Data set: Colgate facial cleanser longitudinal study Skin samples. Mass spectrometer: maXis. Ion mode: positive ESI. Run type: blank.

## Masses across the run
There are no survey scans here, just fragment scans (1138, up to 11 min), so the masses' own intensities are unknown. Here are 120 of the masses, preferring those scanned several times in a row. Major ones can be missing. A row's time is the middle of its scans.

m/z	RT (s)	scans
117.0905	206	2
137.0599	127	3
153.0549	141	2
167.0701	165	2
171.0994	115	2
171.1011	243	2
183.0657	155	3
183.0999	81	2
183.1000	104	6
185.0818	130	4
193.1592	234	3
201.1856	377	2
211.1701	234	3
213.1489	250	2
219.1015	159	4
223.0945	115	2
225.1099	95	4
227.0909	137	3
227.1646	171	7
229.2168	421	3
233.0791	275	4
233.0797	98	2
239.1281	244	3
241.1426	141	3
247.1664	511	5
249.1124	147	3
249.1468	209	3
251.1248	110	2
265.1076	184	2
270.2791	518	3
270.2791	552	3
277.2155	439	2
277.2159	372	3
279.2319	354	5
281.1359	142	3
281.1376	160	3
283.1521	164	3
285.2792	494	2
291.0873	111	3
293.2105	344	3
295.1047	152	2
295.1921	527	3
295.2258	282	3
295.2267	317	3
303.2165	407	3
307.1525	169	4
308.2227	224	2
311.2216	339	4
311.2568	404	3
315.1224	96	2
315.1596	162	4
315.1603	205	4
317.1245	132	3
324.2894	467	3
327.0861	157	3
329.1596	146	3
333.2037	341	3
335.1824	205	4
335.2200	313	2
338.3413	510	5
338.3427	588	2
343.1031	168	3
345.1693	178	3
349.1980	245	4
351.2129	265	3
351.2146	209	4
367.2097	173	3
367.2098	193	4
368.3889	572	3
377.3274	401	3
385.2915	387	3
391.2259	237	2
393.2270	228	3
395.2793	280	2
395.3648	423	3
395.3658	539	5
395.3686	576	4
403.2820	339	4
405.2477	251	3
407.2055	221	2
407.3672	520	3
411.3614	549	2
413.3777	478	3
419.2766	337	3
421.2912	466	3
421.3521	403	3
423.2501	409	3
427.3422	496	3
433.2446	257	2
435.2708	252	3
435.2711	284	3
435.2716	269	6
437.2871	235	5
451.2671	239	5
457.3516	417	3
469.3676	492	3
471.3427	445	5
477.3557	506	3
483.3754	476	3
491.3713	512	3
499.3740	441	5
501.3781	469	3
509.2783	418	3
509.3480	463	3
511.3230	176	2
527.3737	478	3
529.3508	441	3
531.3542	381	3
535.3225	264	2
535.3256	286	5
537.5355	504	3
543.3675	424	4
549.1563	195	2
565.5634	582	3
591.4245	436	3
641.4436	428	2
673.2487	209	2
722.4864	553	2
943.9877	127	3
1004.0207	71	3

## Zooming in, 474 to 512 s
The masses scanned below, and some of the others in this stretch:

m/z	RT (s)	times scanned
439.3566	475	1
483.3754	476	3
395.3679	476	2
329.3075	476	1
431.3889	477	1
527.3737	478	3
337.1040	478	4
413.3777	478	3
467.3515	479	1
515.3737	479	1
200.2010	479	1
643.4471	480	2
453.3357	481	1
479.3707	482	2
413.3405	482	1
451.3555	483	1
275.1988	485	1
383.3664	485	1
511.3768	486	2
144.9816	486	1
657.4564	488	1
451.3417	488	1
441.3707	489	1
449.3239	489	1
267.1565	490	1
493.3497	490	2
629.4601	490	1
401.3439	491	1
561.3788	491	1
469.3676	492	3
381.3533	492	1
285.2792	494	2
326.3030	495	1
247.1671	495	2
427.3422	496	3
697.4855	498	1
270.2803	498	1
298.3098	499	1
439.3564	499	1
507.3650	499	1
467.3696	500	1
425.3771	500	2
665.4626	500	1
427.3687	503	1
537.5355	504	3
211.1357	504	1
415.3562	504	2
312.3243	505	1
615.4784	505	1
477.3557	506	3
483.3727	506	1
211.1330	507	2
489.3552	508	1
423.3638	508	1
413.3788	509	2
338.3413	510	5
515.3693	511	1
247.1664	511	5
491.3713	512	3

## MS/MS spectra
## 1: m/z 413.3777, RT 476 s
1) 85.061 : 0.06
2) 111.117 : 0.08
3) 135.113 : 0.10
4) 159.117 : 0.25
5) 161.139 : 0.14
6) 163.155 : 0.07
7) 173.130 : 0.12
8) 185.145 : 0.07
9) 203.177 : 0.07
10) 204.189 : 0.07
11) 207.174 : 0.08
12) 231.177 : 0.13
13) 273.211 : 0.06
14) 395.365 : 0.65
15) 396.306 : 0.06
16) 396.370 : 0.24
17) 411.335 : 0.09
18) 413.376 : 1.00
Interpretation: Composition C29H49O+; not identified further.
Peak formulas, by exact mass:
- 111.117: C8H15+
- 159.117: C12H15+
- 203.177: C15H23+
- 207.174: C14H23O+
- 395.365: C29H47+ (loss of H2O)
- 413.376: C29H49O+ precursor

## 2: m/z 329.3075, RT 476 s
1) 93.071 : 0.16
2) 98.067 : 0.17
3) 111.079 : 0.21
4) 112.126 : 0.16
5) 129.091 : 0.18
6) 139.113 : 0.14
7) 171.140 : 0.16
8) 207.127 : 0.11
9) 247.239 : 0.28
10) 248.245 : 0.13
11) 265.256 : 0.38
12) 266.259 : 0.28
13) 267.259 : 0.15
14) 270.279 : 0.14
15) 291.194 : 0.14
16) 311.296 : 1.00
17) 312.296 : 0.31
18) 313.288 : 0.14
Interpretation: Mass differences fit H2O to 311.296. Low-mass fragments fit 93.071 C7H9+. No formula scored well. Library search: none.

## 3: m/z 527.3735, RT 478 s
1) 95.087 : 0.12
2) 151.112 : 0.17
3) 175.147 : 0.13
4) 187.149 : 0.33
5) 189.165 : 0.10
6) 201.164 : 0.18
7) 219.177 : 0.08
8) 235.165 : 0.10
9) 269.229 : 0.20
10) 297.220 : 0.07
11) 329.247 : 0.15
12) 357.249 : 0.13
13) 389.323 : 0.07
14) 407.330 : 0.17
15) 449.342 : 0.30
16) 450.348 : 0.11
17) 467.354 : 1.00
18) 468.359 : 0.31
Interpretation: Composition C33H51O5+; not identified further.
Peak formulas, by exact mass:
- 151.112: C10H15O+
- 175.147: C13H19+
- 187.149: C14H19+
- 201.164: C15H21+
- 297.220: C21H29O+
- 329.247: C22H33O2+ (loss of C11H18O3)
- 407.330: C29H43O+ (loss of C4H8O4)
- 449.342: C31H45O2+ (loss of C2H6O3)
- 467.354: C31H47O3+ (loss of C2H4O2)
Candidates for C33H50O5 [M+H]+, with the chance of each:
- COC(=O)C12CCC3(C)C(=CCC4C5(C)CCC(=O)C(C)(C)C5CCC43C)C1CC(C)(C)C(OC(C)=O)C2: 6%
- COC(=O)C12CCC(C)=C(C=CC34OC3(C)CCC3C(C)(C)C(OC(C)=O)CCC34C)C1CC(C)(C)CC2: 5%
- something else: 89%

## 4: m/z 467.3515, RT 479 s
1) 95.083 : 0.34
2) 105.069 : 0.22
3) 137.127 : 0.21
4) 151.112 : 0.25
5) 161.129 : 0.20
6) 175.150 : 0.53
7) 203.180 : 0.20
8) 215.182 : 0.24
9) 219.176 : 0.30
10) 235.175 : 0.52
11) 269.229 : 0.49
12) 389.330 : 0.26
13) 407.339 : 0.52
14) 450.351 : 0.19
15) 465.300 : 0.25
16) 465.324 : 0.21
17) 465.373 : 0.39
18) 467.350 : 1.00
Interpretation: Best ion formula, uncertain: C31H47O3+. Some main peaks are unassigned, so the spectrum may be mixed.

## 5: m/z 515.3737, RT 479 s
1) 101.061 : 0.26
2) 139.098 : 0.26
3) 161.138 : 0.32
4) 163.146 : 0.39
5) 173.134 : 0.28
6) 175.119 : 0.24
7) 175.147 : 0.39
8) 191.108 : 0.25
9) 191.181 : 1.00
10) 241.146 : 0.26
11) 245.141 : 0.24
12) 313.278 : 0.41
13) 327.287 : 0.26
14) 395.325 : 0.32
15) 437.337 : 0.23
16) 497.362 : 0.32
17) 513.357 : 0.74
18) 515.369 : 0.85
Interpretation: Best ion formula, uncertain: C32H51O5+. This scan alone may not settle the call.

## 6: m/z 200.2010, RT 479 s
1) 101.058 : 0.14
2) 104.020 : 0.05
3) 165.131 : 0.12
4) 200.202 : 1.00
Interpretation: Best ion formula, uncertain: C12H26NO+.

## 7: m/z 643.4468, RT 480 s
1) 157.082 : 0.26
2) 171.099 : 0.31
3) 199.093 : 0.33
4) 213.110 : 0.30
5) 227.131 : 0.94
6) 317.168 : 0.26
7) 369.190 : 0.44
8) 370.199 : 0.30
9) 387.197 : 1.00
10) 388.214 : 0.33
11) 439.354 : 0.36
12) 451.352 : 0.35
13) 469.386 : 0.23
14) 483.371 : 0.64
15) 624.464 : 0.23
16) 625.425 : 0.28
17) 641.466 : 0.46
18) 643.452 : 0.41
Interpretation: No formula scored well. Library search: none.

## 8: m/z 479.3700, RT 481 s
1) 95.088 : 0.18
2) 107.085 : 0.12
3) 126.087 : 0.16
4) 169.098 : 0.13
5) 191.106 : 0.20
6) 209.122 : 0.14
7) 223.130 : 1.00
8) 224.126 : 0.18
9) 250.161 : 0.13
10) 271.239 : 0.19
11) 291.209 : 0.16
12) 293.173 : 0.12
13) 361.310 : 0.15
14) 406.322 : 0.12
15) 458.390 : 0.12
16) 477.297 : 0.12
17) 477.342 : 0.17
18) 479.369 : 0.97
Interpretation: Best ion formula, uncertain: C29H51O5+. This scan alone may not settle the call. Some main peaks are unassigned, so the spectrum may be mixed.

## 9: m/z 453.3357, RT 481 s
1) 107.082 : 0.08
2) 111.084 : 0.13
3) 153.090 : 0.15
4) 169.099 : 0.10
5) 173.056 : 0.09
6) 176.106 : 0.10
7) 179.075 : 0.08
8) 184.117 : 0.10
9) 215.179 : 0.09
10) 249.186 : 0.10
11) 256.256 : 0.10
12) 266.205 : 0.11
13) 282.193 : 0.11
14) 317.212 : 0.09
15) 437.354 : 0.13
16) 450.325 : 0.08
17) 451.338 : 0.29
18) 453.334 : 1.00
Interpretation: Best ion formula, uncertain: C30H45O3+.

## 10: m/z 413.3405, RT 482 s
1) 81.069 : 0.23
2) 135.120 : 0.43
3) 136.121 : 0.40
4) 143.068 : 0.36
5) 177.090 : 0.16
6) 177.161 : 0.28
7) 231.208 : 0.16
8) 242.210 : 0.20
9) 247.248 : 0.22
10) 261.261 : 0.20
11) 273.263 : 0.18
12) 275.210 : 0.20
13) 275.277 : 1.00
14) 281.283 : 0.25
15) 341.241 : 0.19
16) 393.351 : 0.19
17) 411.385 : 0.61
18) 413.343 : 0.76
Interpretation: Best ion formula, uncertain: C28H45O2+. Some main peaks are unassigned, so the spectrum may be mixed.

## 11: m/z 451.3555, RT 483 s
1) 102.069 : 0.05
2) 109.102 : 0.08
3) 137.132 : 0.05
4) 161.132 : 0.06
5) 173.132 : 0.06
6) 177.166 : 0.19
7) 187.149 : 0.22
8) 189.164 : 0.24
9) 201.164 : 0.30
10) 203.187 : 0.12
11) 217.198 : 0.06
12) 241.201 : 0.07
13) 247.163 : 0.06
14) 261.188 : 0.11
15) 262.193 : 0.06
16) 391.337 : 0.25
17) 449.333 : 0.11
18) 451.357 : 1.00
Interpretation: Composition C31H47O2+; not identified further.
Peak formulas, by exact mass:
- 109.102: C8H13+
- 137.132: C10H17+
- 161.132: C12H17+
- 173.132: C13H17+
- 187.149: C14H19+
- 189.164: C14H21+
- 201.164: C15H21+
- 391.337: C29H43+ (loss of C2H4O2)
- 451.357: C31H47O2+ precursor

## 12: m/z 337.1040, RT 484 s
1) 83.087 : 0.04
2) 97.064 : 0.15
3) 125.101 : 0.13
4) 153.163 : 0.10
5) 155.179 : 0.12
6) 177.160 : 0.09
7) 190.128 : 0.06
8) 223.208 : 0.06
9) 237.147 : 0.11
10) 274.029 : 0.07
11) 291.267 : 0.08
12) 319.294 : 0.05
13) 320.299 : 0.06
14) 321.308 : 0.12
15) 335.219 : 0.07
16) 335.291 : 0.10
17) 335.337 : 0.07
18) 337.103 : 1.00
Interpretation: Best ion formula, uncertain: C18H18NaO5+. This scan alone may not settle the call.

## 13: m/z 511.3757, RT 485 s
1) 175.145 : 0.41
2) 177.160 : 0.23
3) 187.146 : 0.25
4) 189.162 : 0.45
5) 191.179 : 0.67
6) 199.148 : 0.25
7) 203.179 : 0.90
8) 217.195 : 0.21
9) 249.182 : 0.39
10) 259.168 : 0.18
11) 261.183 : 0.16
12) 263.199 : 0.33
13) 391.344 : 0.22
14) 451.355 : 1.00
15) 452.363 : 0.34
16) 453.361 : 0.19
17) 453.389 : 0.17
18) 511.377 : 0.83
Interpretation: Composition C33H51O4+; not identified further.
Peak formulas, by exact mass:
- 189.162: C14H21+
- 191.179: C14H23+
- 199.148: C15H19+
- 203.179: C15H23+
- 217.195: C16H25+
- 259.168: C17H23O2+
- 261.183: C17H25O2+
- 263.199: C17H27O2+
- 451.355: C31H47O2+ (loss of C2H4O2)
- 511.377: C33H51O4+ precursor

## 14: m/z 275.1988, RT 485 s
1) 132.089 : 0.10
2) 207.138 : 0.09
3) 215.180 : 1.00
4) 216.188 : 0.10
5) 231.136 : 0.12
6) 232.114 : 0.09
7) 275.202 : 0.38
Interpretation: Best ion formula, uncertain: C18H27O2+. This scan alone may not settle the call.
Peak formulas, by exact mass:
- 207.138: C13H19O2+ (loss of C5H8)
- 215.180: C16H23+ (loss of C2H4O2)
- 275.202: C18H27O2+ precursor
Candidates, with the chance of each:
- 3-(4-non-1-enylphenyl)propanoic acid, CCCCCCCC=Cc1ccc(CCC(=O)O)cc1 as [M+H]+: 6%
- CC(=O)OCC12COCC(C3=CCCC(C)(C)C3C1)C2C as [M+H-H2O]+: 4%
- something else: 90%

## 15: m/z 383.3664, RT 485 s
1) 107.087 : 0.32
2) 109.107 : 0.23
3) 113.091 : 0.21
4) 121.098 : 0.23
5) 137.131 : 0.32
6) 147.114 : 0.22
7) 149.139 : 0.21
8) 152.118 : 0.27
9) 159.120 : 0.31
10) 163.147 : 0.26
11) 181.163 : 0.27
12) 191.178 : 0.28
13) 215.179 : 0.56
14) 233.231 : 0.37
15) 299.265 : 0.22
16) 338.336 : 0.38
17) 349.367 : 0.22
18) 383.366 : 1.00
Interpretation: Best ion formula, uncertain: C28H47+. Some main peaks are unassigned, so the spectrum may be mixed.

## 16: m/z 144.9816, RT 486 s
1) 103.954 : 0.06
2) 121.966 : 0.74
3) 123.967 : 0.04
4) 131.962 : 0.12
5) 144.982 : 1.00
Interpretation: Likely inorganic or metal-containing ion.

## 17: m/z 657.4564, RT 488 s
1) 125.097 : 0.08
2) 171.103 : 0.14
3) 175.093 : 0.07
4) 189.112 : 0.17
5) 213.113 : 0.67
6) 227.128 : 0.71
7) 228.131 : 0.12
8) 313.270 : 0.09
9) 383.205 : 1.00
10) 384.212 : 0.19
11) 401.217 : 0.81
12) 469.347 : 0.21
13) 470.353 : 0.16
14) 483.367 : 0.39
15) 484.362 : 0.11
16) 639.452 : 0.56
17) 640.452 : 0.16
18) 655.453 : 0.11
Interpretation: Best ion formula, uncertain: C36H65O10+.
Peak formulas, by exact mass:
- 125.097: C8H13O+
- 189.112: C9H17O4+
- 213.113: C11H17O4+
- 227.128: C12H19O4+
- 383.205: C20H31O7+
- 401.217: C20H33O8+
- 483.367: C28H51O6+ (loss of C8H14O4)

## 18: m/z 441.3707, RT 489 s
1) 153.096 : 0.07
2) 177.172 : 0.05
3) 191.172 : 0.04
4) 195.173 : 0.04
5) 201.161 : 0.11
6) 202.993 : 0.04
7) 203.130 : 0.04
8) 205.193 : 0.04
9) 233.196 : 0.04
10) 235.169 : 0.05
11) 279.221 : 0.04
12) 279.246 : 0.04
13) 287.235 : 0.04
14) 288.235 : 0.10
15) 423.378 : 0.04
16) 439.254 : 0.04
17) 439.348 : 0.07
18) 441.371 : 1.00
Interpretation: Composition C30H49O2+; not identified further. This scan alone may not settle the call.

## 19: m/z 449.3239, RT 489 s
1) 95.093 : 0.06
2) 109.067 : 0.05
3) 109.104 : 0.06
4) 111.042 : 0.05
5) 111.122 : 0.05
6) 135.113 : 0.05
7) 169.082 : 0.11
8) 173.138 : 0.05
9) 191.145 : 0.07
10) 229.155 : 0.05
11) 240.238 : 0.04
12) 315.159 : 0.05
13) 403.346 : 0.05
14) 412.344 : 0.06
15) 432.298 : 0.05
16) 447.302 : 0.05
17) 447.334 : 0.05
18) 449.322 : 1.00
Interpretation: Best ion formula, uncertain: C25H46NaO5+. This ion alone may not settle the call.

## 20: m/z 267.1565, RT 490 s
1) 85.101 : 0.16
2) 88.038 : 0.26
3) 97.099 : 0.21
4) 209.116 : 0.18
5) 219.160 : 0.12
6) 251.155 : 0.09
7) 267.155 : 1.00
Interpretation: Best ion formula, uncertain: C13H24NaO4+. This scan alone may not settle the call.

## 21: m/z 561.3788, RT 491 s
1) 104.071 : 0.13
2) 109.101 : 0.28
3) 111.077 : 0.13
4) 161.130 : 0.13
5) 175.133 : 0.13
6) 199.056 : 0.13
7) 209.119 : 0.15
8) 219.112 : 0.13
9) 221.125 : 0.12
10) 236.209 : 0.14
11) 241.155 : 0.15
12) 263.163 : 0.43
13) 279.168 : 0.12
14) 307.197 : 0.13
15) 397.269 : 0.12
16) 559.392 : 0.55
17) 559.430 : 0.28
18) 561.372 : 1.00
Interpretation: Low-mass fragments fit 104.071 C4H10NO2+. No formula scored well. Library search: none.

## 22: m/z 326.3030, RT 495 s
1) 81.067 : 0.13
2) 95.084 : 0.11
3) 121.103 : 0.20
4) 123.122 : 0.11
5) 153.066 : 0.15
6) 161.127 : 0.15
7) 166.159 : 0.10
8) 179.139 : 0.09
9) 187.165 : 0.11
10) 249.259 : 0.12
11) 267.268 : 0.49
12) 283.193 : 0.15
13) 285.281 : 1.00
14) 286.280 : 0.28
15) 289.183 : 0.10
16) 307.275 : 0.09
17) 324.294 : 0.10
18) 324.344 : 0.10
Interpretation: Best ion formula, uncertain: C20H40NO2+.

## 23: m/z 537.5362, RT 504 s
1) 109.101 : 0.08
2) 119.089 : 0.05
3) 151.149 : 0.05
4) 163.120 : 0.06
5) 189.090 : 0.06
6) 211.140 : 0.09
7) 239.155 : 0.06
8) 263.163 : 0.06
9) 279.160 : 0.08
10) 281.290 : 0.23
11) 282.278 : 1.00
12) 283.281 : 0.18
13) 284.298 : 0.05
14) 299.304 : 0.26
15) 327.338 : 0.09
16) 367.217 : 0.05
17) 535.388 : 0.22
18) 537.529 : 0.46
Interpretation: Best ion formula, uncertain: C34H69N2O2+.
Peak formulas, by exact mass:
- 109.101: C8H13+
- 151.149: C11H19+
- 282.278: C18H36NO+
- 299.304: C18H39N2O+
- 327.338: C20H43N2O+
- 537.529: C34H69N2O2+ precursor
Candidates for C34H68N2O2 [M+H]+, with the chance of each:
- N-[2-(hexadecanoylamino)ethyl]hexadecanamide, CCCCCCCCCCCCCCCC(=O)NCCNC(=O)CCCCCCCCCCCCCCC: 29%
- something else: 71%

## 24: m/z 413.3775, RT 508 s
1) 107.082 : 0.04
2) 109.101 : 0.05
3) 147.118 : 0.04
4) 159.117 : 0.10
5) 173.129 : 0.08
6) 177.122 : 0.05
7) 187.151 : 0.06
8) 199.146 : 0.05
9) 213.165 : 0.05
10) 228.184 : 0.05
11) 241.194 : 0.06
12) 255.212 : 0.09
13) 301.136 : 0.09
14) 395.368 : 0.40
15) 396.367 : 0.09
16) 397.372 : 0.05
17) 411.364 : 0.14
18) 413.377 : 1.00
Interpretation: Composition C29H49O+; not identified further. Class: Steroids and steroid derivatives.
Peak formulas, by exact mass:
- 109.101: C8H13+
- 147.118: C11H15+
- 159.117: C12H15+
- 199.146: C15H19+
- 241.194: C18H25+ (loss of C11H24O)
- 255.212: C19H27+ (loss of C10H22O)
- 395.368: C29H47+ (loss of H2O)
- 413.377: C29H49O+ precursor

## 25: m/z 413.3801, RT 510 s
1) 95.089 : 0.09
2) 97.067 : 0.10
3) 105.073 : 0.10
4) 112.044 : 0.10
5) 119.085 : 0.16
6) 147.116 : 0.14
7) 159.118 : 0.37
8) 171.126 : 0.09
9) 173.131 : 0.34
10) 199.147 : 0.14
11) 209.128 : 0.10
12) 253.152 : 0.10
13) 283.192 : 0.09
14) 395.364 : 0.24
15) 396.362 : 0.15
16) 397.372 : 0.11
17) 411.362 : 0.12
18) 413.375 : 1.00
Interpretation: Composition C29H49O+; not identified further. This scan alone may not settle the call.

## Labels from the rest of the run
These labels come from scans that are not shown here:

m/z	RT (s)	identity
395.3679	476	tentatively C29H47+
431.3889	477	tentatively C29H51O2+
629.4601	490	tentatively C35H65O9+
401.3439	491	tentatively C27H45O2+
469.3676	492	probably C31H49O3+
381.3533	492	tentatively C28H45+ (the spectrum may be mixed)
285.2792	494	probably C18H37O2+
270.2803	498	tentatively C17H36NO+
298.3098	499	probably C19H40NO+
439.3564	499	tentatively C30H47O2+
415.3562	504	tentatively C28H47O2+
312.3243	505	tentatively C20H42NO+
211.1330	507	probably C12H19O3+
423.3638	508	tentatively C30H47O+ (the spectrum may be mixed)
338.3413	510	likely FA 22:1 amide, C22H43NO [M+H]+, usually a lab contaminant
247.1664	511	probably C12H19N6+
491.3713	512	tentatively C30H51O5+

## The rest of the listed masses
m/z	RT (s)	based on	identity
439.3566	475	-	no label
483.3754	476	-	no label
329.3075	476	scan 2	no label
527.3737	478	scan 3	C33H51O5+
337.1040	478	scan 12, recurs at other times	tentatively C18H18NaO5+ (perhaps background, or a peak's tail)
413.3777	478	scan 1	C29H49O+
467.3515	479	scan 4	tentatively C31H47O3+ (the spectrum may be mixed)
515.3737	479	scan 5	tentatively C32H51O5+
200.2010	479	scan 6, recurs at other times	tentatively C12H26NO+ (perhaps background, or a peak's tail)
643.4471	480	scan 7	no label
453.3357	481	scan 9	tentatively C30H45O3+
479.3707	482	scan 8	tentatively C29H51O5+ (the spectrum may be mixed)
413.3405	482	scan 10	tentatively C28H45O2+ (the spectrum may be mixed)
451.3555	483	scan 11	C31H47O2+
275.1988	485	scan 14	tentatively C18H27O2+
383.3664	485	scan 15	tentatively C28H47+ (the spectrum may be mixed)
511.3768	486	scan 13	C33H51O4+
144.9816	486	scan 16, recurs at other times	probably an inorganic or metal-containing ion (perhaps background, or a peak's tail)
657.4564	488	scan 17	tentatively C36H65O10+
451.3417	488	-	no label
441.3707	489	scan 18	probably C30H49O2+
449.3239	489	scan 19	tentatively C25H46NaO5+
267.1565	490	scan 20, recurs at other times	tentatively C13H24NaO4+ (perhaps background, or a peak's tail)
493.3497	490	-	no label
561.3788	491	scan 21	no label
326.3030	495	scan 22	tentatively C20H40NO2+
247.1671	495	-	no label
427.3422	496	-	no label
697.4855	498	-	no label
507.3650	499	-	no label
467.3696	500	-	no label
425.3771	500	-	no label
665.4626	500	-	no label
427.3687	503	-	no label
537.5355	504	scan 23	tentatively C34H69N2O2+
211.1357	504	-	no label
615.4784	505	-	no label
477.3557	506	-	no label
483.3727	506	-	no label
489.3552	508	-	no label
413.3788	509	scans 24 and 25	C29H49O+
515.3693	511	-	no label